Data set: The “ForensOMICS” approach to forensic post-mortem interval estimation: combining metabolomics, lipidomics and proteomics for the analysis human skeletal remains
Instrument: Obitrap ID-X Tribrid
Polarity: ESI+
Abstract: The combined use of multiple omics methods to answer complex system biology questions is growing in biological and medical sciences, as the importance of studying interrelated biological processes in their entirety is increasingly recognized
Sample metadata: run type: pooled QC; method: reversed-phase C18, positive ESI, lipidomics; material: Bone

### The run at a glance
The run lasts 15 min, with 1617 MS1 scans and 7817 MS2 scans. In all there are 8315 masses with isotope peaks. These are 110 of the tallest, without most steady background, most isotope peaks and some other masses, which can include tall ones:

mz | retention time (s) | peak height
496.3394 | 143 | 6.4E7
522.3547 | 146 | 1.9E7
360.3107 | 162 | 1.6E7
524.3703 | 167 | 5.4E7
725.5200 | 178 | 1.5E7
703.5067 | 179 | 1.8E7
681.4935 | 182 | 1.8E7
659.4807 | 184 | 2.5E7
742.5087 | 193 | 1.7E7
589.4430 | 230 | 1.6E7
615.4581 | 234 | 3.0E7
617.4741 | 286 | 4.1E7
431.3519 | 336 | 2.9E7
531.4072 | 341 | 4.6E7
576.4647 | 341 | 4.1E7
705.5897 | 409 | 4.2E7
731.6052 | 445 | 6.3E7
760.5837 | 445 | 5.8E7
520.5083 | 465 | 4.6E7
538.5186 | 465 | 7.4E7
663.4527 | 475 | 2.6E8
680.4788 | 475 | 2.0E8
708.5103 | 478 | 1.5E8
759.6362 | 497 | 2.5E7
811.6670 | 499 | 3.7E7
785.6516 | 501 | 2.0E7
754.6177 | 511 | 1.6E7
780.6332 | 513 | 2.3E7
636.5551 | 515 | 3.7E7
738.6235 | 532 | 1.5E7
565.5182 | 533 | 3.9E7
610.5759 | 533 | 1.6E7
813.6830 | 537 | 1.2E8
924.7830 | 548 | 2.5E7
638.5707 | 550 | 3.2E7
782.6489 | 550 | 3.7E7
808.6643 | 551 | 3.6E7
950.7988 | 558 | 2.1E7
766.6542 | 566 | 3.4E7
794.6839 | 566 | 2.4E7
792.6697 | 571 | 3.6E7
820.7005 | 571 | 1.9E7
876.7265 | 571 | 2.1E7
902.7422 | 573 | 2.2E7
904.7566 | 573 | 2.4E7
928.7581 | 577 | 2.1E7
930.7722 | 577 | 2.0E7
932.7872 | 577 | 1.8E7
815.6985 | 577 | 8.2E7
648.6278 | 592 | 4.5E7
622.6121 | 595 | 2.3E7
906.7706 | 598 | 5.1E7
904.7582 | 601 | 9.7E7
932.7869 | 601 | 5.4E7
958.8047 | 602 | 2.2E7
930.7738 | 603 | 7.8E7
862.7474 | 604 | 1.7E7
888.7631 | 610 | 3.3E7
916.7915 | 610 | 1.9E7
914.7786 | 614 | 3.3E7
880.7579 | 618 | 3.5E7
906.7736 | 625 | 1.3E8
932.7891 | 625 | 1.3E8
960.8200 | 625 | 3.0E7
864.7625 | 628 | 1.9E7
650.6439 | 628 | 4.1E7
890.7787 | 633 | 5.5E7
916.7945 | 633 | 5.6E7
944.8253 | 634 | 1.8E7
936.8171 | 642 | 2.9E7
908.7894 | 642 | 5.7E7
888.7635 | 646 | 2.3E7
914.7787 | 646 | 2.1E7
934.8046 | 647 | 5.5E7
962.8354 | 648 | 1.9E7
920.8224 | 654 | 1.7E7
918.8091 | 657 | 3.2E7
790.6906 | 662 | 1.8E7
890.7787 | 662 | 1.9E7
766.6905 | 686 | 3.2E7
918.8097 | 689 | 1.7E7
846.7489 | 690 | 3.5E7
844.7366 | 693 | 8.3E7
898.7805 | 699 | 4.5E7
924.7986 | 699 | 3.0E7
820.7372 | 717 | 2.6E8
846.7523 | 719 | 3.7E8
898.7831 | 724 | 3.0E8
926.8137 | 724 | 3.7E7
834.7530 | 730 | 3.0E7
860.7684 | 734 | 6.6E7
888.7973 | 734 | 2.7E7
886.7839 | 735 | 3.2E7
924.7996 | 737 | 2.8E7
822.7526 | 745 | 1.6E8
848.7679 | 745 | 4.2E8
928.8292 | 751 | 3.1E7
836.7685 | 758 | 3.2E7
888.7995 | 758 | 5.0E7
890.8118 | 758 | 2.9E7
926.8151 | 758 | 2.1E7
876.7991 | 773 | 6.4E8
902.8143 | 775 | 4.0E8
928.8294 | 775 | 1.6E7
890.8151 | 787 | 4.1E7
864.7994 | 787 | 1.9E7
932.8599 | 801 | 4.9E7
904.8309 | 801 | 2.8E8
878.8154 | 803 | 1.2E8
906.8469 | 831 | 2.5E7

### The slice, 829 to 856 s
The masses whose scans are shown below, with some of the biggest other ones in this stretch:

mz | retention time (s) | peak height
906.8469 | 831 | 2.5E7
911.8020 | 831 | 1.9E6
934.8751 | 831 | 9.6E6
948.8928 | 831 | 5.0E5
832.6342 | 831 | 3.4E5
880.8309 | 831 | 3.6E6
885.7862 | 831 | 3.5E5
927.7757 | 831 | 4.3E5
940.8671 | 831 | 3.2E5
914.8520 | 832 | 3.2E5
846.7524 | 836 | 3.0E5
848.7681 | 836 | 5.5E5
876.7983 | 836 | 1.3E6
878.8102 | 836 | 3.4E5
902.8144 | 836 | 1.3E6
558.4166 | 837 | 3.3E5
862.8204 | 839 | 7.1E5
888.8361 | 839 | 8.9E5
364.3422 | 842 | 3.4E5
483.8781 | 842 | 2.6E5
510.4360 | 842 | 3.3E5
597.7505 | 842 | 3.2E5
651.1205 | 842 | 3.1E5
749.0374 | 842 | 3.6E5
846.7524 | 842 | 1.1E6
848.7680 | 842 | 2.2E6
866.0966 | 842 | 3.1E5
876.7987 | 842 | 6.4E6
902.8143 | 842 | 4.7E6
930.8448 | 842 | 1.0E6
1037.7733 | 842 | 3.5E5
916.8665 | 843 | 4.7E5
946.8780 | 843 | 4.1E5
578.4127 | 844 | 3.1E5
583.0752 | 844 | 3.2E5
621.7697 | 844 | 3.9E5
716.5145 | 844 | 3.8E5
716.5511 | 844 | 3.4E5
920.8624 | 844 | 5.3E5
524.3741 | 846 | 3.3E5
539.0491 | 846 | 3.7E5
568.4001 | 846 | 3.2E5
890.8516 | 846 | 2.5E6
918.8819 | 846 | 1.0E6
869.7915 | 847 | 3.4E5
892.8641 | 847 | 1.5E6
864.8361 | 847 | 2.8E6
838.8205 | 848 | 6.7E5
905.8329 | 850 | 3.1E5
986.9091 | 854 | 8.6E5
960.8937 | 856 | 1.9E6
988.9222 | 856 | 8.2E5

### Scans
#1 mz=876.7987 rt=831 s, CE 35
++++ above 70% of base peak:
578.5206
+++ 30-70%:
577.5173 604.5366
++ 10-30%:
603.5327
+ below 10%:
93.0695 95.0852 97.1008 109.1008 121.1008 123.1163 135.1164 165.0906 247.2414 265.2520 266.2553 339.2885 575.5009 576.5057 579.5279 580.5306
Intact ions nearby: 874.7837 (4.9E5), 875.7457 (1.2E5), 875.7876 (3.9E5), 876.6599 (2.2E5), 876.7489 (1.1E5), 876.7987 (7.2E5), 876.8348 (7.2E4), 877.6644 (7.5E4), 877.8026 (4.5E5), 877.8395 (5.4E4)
Lipid: TG 52:2 (C55H102O6, [M+NH4]+).
Assigned peaks: m/z 603.5327 C39H71O4+ | m/z 577.5173 C37H69O4+ | m/z 265.2520 C18H33O+ | m/z 135.1164 C10H15+ | m/z 121.1008 C9H13+ | m/z 109.1008 C8H13+ | m/z 95.0852 C7H11+

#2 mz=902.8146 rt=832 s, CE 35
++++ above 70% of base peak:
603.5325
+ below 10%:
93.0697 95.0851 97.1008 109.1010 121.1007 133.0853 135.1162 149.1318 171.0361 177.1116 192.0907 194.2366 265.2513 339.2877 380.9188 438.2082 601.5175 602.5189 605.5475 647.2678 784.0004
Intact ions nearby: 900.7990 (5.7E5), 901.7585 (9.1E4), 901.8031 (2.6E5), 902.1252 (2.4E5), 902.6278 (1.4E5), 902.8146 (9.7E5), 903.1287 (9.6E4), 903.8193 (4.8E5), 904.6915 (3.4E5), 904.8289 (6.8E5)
Likely formula C57H104O6 ([M+NH4]+, ion C57H108NO6+). (p = 0.95).
Assigned peaks: m/z 605.5475 C39H73O4+ | m/z 603.5325 C39H71O4+ | m/z 601.5175 C39H69O4+ | m/z 265.2513 C18H33O+ | m/z 135.1162 C10H15+ | m/z 121.1007 C9H13+ | m/z 109.1010 C8H13+ | m/z 97.1008 C7H13+ | m/z 95.0851 C7H11+

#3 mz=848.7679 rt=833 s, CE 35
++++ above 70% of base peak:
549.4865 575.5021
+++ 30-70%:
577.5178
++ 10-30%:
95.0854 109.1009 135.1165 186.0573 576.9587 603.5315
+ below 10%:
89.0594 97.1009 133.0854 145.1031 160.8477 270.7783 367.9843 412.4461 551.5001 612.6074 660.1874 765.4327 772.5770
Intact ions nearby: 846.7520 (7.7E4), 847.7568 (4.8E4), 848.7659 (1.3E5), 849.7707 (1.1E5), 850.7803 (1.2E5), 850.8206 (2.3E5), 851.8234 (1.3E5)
Lipid: TG 50:2 (C53H98O6, [M+NH4]+).
Assigned peaks: m/z 612.6074 C42H78NO+ | m/z 603.5315 C39H71O4+ | m/z 577.5178 C37H69O4+ | m/z 575.5021 C37H67O4+ | m/z 551.5001 C35H67O4+ | m/z 549.4865 C35H65O4+ | m/z 135.1165 C10H15+ | m/z 109.1009 C8H13+ | m/z 97.1009 C7H13+ | m/z 95.0854 C7H11+

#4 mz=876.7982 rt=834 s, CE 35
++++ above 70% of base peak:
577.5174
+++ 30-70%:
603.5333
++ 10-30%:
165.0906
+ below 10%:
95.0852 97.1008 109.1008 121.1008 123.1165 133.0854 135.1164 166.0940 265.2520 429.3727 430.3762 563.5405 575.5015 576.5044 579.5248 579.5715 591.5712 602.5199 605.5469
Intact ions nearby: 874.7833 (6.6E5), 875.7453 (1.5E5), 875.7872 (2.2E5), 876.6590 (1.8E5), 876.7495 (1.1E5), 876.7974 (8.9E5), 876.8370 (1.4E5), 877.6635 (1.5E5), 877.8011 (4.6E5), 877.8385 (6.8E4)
Level 3: TG 52:2 | C55H102O6 | [M+NH4]+.
Assigned peaks: m/z 605.5469 C39H73O4+ | m/z 603.5333 C39H71O4+ | m/z 591.5712 C39H75O3+ | m/z 577.5174 C37H69O4+ | m/z 575.5015 C37H67O4+ | m/z 429.3727 C29H49O2+ | m/z 265.2520 C18H33O+ | m/z 165.0906 C10H13O2+ | m/z 109.1008 C8H13+ | m/z 95.0852 C7H11+

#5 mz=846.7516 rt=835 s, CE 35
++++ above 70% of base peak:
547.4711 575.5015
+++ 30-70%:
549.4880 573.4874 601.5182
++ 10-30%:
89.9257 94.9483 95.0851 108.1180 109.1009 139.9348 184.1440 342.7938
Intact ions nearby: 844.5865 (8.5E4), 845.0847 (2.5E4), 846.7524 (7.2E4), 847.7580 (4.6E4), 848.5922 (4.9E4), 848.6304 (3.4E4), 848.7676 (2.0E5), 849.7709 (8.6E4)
Level 3: TG 50:3 | C53H96O6 | [M+NH4]+. Only the total of carbons and double bonds is known.
Assigned peaks: m/z 601.5182 C39H69O4+ | m/z 575.5015 C37H67O4+ | m/z 573.4874 C37H65O4+ | m/z 549.4880 C35H65O4+ | m/z 547.4711 C35H63O4+ | m/z 109.1009 C8H13+ | m/z 95.0851 C7H11+

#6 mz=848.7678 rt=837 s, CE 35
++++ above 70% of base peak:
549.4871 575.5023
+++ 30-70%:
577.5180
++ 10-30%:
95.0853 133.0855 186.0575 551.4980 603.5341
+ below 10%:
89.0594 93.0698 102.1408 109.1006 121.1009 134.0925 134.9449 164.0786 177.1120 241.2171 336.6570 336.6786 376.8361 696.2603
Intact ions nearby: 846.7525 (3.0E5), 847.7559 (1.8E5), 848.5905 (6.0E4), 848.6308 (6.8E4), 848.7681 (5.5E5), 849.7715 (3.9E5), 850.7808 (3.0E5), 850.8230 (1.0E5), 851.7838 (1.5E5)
Level 3: TG 50:2 | C53H98O6 | [M+NH4]+.
Assigned peaks: m/z 603.5341 C39H71O4+ | m/z 577.5180 C37H69O4+ | m/z 575.5023 C37H67O4+ | m/z 549.4871 C35H65O4+ | m/z 121.1009 C9H13+ | m/z 109.1006 C8H13+ | m/z 95.0853 C7H11+ | m/z 93.0698 C7H9+

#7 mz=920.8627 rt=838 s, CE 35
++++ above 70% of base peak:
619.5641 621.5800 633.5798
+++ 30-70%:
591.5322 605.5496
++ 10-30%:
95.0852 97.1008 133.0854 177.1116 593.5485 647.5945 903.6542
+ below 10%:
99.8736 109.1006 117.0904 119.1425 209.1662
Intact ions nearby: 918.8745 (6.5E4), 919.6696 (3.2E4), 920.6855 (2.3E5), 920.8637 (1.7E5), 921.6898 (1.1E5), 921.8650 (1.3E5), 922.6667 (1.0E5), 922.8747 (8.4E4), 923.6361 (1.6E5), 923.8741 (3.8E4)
Likely formula C58H110O6 ([M+NH4]+, ion C58H114NO6+). (p = 0.98).
Assigned peaks: m/z 647.5945 C42H79O4+ | m/z 633.5798 C41H77O4+ | m/z 621.5800 C40H77O4+ | m/z 619.5641 C40H75O4+ | m/z 605.5496 C39H73O4+ | m/z 593.5485 C38H73O4+ | m/z 591.5322 C38H71O4+ | m/z 117.0904 C6H13O2+ | m/z 109.1006 C8H13+ | m/z 97.1008 C7H13+ | m/z 95.0852 C7H11+

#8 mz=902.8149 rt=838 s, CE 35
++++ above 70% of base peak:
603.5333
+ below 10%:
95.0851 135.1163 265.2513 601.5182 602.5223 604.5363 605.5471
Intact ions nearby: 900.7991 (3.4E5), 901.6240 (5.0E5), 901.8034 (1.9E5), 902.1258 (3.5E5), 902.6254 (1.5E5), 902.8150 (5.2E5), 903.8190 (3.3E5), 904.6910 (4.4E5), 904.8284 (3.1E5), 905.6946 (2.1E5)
Level 3: TG 54:3 | C57H104O6 | [M+NH4]+.
Assigned peaks: m/z 605.5471 C39H73O4+ | m/z 603.5333 C39H71O4+ | m/z 601.5182 C39H69O4+

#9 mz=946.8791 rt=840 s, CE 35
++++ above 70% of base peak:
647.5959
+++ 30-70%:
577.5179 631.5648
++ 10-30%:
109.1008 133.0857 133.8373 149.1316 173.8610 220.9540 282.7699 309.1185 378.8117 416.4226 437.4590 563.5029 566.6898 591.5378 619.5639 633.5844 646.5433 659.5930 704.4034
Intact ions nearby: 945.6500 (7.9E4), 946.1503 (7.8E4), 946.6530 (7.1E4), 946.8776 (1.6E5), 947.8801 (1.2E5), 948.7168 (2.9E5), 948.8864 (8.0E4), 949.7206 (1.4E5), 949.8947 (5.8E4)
[M+NH4]+ of TG 57:2, C60H112O6 (rule-based lipid annotation).
Assigned peaks: m/z 659.5930 C43H79O4+ | m/z 647.5959 C42H79O4+ | m/z 631.5648 C41H75O4+ | m/z 619.5639 C40H75O4+ | m/z 577.5179 C37H69O4+ | m/z 563.5029 C36H67O4+ | m/z 416.4226 C29H54N+ | m/z 149.1316 C11H17+ | m/z 109.1008 C8H13+

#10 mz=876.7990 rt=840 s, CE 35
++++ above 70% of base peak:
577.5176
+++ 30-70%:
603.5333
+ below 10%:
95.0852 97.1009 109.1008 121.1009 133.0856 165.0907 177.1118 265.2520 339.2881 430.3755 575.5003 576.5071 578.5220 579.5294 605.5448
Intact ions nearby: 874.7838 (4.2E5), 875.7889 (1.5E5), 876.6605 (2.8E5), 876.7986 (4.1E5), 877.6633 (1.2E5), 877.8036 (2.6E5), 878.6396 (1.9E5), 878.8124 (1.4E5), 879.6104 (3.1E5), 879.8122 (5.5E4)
triacylglycerol; TG 52:2; C55H102O6; [M+NH4]+.
Assigned peaks: m/z 603.5333 C39H71O4+ | m/z 577.5176 C37H69O4+ | m/z 575.5003 C37H67O4+ | m/z 165.0907 C10H13O2+ | m/z 95.0852 C7H11+

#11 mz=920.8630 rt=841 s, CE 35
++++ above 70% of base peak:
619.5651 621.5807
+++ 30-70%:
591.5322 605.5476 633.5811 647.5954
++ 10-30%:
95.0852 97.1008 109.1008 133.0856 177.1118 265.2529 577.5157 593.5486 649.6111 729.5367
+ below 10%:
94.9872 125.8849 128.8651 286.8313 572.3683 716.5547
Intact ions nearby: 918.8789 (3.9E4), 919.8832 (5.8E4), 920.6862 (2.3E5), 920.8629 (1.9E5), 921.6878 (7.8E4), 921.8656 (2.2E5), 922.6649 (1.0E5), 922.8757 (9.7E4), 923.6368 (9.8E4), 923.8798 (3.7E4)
Likely formula C58H110O6 ([M+NH4]+, ion C58H114NO6+). (p = 0.98). Class: Glycerolipids.
Assigned peaks: m/z 649.6111 C42H81O4+ | m/z 647.5954 C42H79O4+ | m/z 633.5811 C41H77O4+ | m/z 621.5807 C40H77O4+ | m/z 619.5651 C40H75O4+ | m/z 605.5476 C39H73O4+ | m/z 593.5486 C38H73O4+ | m/z 591.5322 C38H71O4+ | m/z 577.5157 C37H69O4+ | m/z 109.1008 C8H13+ | m/z 97.1008 C7H13+ | m/z 95.0852 C7H11+

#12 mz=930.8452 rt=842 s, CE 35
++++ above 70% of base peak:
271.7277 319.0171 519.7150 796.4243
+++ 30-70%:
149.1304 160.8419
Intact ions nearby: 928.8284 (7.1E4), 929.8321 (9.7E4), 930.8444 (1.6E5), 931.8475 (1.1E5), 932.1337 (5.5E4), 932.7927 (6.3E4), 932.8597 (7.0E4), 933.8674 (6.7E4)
Ion formula probably C59H112NO6+. Much of the strong signal is not assigned to this ion.

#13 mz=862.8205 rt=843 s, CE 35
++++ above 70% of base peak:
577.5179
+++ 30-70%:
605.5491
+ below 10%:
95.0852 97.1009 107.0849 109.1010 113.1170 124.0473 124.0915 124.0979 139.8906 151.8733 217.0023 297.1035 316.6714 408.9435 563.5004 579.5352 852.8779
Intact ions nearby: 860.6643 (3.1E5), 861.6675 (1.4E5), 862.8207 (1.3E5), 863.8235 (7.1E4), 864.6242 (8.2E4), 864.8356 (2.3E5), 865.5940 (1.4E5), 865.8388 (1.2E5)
Likely formula C55H104O5 ([M+NH4]+, ion C55H108NO5+). (p = 0.96). Class: Glycerolipids.
Assigned peaks: m/z 605.5491 C39H73O4+ | m/z 577.5179 C37H69O4+ | m/z 563.5004 C36H67O4+ | m/z 109.1010 C8H13+ | m/z 95.0852 C7H11+

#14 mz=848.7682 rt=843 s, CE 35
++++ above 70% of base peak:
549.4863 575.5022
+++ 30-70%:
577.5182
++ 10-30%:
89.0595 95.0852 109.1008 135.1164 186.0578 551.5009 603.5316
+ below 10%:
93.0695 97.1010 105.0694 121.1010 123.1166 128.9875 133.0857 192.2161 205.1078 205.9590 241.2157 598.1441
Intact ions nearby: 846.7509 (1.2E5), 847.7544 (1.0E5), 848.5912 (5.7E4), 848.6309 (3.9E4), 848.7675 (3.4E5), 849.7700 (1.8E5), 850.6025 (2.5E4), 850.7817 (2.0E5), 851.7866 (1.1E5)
Level 3: TG 50:2 | C53H98O6 | [M+NH4]+.
Assigned peaks: m/z 603.5316 C39H71O4+ | m/z 577.5182 C37H69O4+ | m/z 575.5022 C37H67O4+ | m/z 551.5009 C35H67O4+ | m/z 549.4863 C35H65O4+ | m/z 241.2157 C15H29O2+ | m/z 135.1164 C10H15+ | m/z 123.1166 C9H15+ | m/z 121.1010 C9H13+ | m/z 109.1008 C8H13+ | m/z 105.0694 C8H9+ | m/z 97.1010 C7H13+ | m/z 95.0852 C7H11+ | m/z 93.0695 C7H9+

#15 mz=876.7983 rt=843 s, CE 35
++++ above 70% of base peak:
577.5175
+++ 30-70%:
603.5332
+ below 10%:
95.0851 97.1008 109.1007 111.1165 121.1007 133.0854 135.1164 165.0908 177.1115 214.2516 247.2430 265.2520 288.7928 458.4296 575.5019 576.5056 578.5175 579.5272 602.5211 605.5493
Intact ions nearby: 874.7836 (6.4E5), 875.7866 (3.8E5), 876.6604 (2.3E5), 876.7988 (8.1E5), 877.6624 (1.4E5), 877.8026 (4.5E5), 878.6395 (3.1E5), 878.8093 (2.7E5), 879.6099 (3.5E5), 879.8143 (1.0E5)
Lipid: TG 52:2 (C55H102O6, [M+NH4]+).
Assigned peaks: m/z 603.5332 C39H71O4+ | m/z 577.5175 C37H69O4+ | m/z 575.5019 C37H67O4+ | m/z 121.1007 C9H13+ | m/z 109.1007 C8H13+ | m/z 95.0851 C7H11+

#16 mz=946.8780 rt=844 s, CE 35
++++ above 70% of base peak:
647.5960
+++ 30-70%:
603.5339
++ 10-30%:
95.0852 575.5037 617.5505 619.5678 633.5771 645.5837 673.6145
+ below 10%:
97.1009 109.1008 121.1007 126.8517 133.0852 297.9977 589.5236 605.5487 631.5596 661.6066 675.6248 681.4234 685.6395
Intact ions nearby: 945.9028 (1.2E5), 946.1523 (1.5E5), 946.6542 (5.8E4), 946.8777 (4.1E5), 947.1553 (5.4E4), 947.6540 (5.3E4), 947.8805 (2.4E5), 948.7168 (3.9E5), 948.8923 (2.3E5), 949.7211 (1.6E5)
[M+NH4]+ of TG 57:2, C60H112O6 (rule-based lipid annotation). Only the total of carbons and double bonds is known.
Assigned peaks: m/z 675.6248 C44H83O4+ | m/z 647.5960 C42H79O4+ | m/z 633.5771 C41H77O4+ | m/z 617.5505 C40H73O4+ | m/z 605.5487 C39H73O4+ | m/z 603.5339 C39H71O4+ | m/z 575.5037 C37H67O4+ | m/z 121.1007 C9H13+ | m/z 109.1008 C8H13+ | m/z 97.1009 C7H13+ | m/z 95.0852 C7H11+

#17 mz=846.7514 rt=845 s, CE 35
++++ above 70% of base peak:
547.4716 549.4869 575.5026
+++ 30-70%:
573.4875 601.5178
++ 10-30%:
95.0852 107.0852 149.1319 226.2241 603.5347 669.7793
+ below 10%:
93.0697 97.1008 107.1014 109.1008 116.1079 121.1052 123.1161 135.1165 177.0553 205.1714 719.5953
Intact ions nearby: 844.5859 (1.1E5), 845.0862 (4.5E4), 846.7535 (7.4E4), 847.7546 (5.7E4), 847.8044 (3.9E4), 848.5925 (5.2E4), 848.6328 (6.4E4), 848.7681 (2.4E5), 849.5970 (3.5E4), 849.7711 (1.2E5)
triacylglycerol; TG 50:3; C53H96O6; [M+NH4]+.
Assigned peaks: m/z 603.5347 C39H71O4+ | m/z 601.5178 C39H69O4+ | m/z 575.5026 C37H67O4+ | m/z 573.4875 C37H65O4+ | m/z 549.4869 C35H65O4+ | m/z 547.4716 C35H63O4+ | m/z 149.1319 C11H17+ | m/z 135.1165 C10H15+ | m/z 123.1161 C9H15+ | m/z 109.1008 C8H13+ | m/z 107.0852 C8H11+ | m/z 97.1008 C7H13+ | m/z 95.0852 C7H11+ | m/z 93.0697 C7H9+

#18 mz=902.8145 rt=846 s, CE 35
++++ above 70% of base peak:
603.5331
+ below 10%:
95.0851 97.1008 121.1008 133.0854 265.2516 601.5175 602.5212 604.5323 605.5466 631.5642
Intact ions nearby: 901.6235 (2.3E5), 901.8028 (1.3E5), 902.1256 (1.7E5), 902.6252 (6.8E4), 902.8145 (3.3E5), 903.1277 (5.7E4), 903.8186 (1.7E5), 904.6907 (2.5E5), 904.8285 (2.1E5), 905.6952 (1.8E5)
[M+NH4]+ of TG 54:3, C57H104O6 (rule-based lipid annotation).
Assigned peaks: m/z 605.5466 C39H73O4+ | m/z 603.5331 C39H71O4+ | m/z 601.5175 C39H69O4+ | m/z 95.0851 C7H11+

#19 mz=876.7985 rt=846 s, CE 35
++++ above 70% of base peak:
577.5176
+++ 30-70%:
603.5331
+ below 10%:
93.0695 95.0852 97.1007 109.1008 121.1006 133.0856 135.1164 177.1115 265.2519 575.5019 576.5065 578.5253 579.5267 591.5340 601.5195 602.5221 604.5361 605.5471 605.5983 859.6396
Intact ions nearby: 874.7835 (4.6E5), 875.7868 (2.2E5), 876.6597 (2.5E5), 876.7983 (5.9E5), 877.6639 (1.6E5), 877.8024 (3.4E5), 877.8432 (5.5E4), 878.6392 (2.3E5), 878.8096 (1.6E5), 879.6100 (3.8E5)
Lipid: TG 52:2 (C55H102O6, [M+NH4]+).
Assigned peaks: m/z 605.5471 C39H73O4+ | m/z 603.5331 C39H71O4+ | m/z 577.5176 C37H69O4+ | m/z 575.5019 C37H67O4+ | m/z 265.2519 C18H33O+ | m/z 97.1007 C7H13+ | m/z 95.0852 C7H11+

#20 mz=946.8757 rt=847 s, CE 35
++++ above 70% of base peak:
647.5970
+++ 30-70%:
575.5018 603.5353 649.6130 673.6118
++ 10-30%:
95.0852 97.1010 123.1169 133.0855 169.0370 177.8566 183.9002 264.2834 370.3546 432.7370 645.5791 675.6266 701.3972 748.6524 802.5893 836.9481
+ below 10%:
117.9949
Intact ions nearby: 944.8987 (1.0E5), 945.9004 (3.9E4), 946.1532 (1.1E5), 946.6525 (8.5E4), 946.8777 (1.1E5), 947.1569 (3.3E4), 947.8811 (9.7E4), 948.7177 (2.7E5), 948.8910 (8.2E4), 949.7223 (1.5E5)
Ion formula probably C60H116NO6+.
Assigned peaks: m/z 748.6524 C47H88O6+• | m/z 675.6266 C44H83O4+ | m/z 673.6118 C44H81O4+ | m/z 649.6130 C42H81O4+ | m/z 647.5970 C42H79O4+ | m/z 645.5791 C42H77O4+ | m/z 575.5018 C37H67O4+ | m/z 169.0370 C7H7NO4+• | m/z 123.1169 C9H15+ | m/z 97.1010 C7H13+ | m/z 95.0852 C7H11+

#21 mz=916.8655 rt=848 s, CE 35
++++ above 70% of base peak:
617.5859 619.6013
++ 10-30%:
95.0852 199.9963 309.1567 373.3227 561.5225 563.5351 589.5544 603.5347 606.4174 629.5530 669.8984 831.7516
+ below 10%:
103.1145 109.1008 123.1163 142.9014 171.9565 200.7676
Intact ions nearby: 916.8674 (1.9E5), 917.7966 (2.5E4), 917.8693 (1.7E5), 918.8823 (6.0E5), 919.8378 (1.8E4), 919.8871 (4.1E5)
Ion formula probably C59H114NO5+.
Assigned peaks: m/z 619.6013 C41H79O3+ | m/z 617.5859 C41H77O3+ | m/z 603.5347 C39H71O4+ | m/z 589.5544 C39H73O3+ | m/z 561.5225 C37H69O3+ | m/z 123.1163 C9H15+ | m/z 109.1008 C8H13+ | m/z 95.0852 C7H11+

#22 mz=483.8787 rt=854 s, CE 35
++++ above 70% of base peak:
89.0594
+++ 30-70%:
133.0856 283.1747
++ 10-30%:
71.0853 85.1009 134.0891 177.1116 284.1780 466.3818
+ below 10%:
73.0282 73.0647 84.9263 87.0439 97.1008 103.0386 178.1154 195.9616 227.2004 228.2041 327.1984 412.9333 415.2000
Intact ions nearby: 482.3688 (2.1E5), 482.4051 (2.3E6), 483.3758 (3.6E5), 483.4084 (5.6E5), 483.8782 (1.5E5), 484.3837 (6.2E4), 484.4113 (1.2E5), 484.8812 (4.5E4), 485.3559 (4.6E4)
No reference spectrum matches. Formula: undetermined. Fragments with one fitting formula: 133.0856 C6H13O3+, 103.0386 C4H7O3+, 89.0594 C4H9O2+, 87.0439 C4H7O2+, 85.1009 C6H13+, 73.0647 C4H9O+, 73.0282 C3H5O2+, 71.0853 C5H11+. Commonly read as 133.0856 (polyethylene glycol unit), 89.0594 (polyethylene glycol unit), though other structures fit. The spectrum may be mixed.

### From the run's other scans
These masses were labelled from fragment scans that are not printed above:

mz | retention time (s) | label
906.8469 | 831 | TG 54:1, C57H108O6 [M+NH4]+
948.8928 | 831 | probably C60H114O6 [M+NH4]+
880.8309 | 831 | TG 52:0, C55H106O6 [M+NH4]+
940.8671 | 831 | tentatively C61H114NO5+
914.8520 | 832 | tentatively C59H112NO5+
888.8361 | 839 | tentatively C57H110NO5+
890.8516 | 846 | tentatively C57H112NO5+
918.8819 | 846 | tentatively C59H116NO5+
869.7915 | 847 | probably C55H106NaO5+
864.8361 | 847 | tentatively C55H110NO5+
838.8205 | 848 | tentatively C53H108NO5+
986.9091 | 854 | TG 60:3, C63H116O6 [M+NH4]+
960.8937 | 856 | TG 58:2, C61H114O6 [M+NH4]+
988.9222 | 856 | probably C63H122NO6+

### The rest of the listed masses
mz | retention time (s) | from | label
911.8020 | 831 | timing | probably [M+Na]+ of the molecule that gives 906.8469 (TG 54:1)
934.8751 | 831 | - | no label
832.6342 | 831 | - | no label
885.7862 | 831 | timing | probably [M+Na]+ of the molecule that gives 880.8309 (TG 52:0)
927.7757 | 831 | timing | probably [M+K]+ of the molecule that gives 906.8469 (TG 54:1)
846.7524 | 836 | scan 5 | TG 50:3, C53H96O6 [M+NH4]+
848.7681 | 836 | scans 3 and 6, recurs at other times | TG 50:2, C53H98O6 [M+NH4]+ (perhaps background, or a peak's tail)
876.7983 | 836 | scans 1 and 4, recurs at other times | TG 52:2, C55H102O6 [M+NH4]+ (perhaps background, or a peak's tail)
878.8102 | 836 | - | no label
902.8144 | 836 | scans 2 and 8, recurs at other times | TG 54:3, C57H104O6 [M+NH4]+ (perhaps background, or a peak's tail)
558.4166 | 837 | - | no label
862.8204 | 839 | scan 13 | probably C55H104O5 [M+NH4]+
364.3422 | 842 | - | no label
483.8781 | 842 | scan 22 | no label
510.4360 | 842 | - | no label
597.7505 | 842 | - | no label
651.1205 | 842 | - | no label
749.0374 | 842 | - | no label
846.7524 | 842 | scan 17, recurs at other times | TG 50:3, C53H96O6 [M+NH4]+ (perhaps background, or a peak's tail)
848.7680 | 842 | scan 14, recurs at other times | TG 50:2, C53H98O6 [M+NH4]+ (perhaps background, or a peak's tail)
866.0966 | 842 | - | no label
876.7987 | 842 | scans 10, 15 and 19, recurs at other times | TG 52:2, C55H102O6 [M+NH4]+ (perhaps background, or a peak's tail)
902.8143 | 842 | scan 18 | TG 54:3, C57H104O6 [M+NH4]+
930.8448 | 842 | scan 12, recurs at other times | tentatively C59H112NO6+ (the spectrum may be mixed) (perhaps background, or a peak's tail)
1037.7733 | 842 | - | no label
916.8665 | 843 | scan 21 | tentatively C59H114NO5+
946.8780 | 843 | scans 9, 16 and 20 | TG 57:2, C60H112O6 [M+NH4]+
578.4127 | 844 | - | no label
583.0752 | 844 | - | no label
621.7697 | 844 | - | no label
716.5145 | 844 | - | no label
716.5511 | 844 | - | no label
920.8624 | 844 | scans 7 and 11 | probably C58H110O6 [M+NH4]+
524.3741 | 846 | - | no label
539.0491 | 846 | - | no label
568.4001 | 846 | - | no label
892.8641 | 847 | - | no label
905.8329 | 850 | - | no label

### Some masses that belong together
- At 831 s, 3 masses probably come from one molecule, TG 54:1 (C57H108O6): 906.8469 [M+NH4]+, 911.8020 [M+Na]+ and 927.7757 [M+K]+.
- At 831 s, 2 masses probably come from one molecule, TG 52:0 (C55H106O6): 880.8309 [M+NH4]+ and 885.7862 [M+Na]+.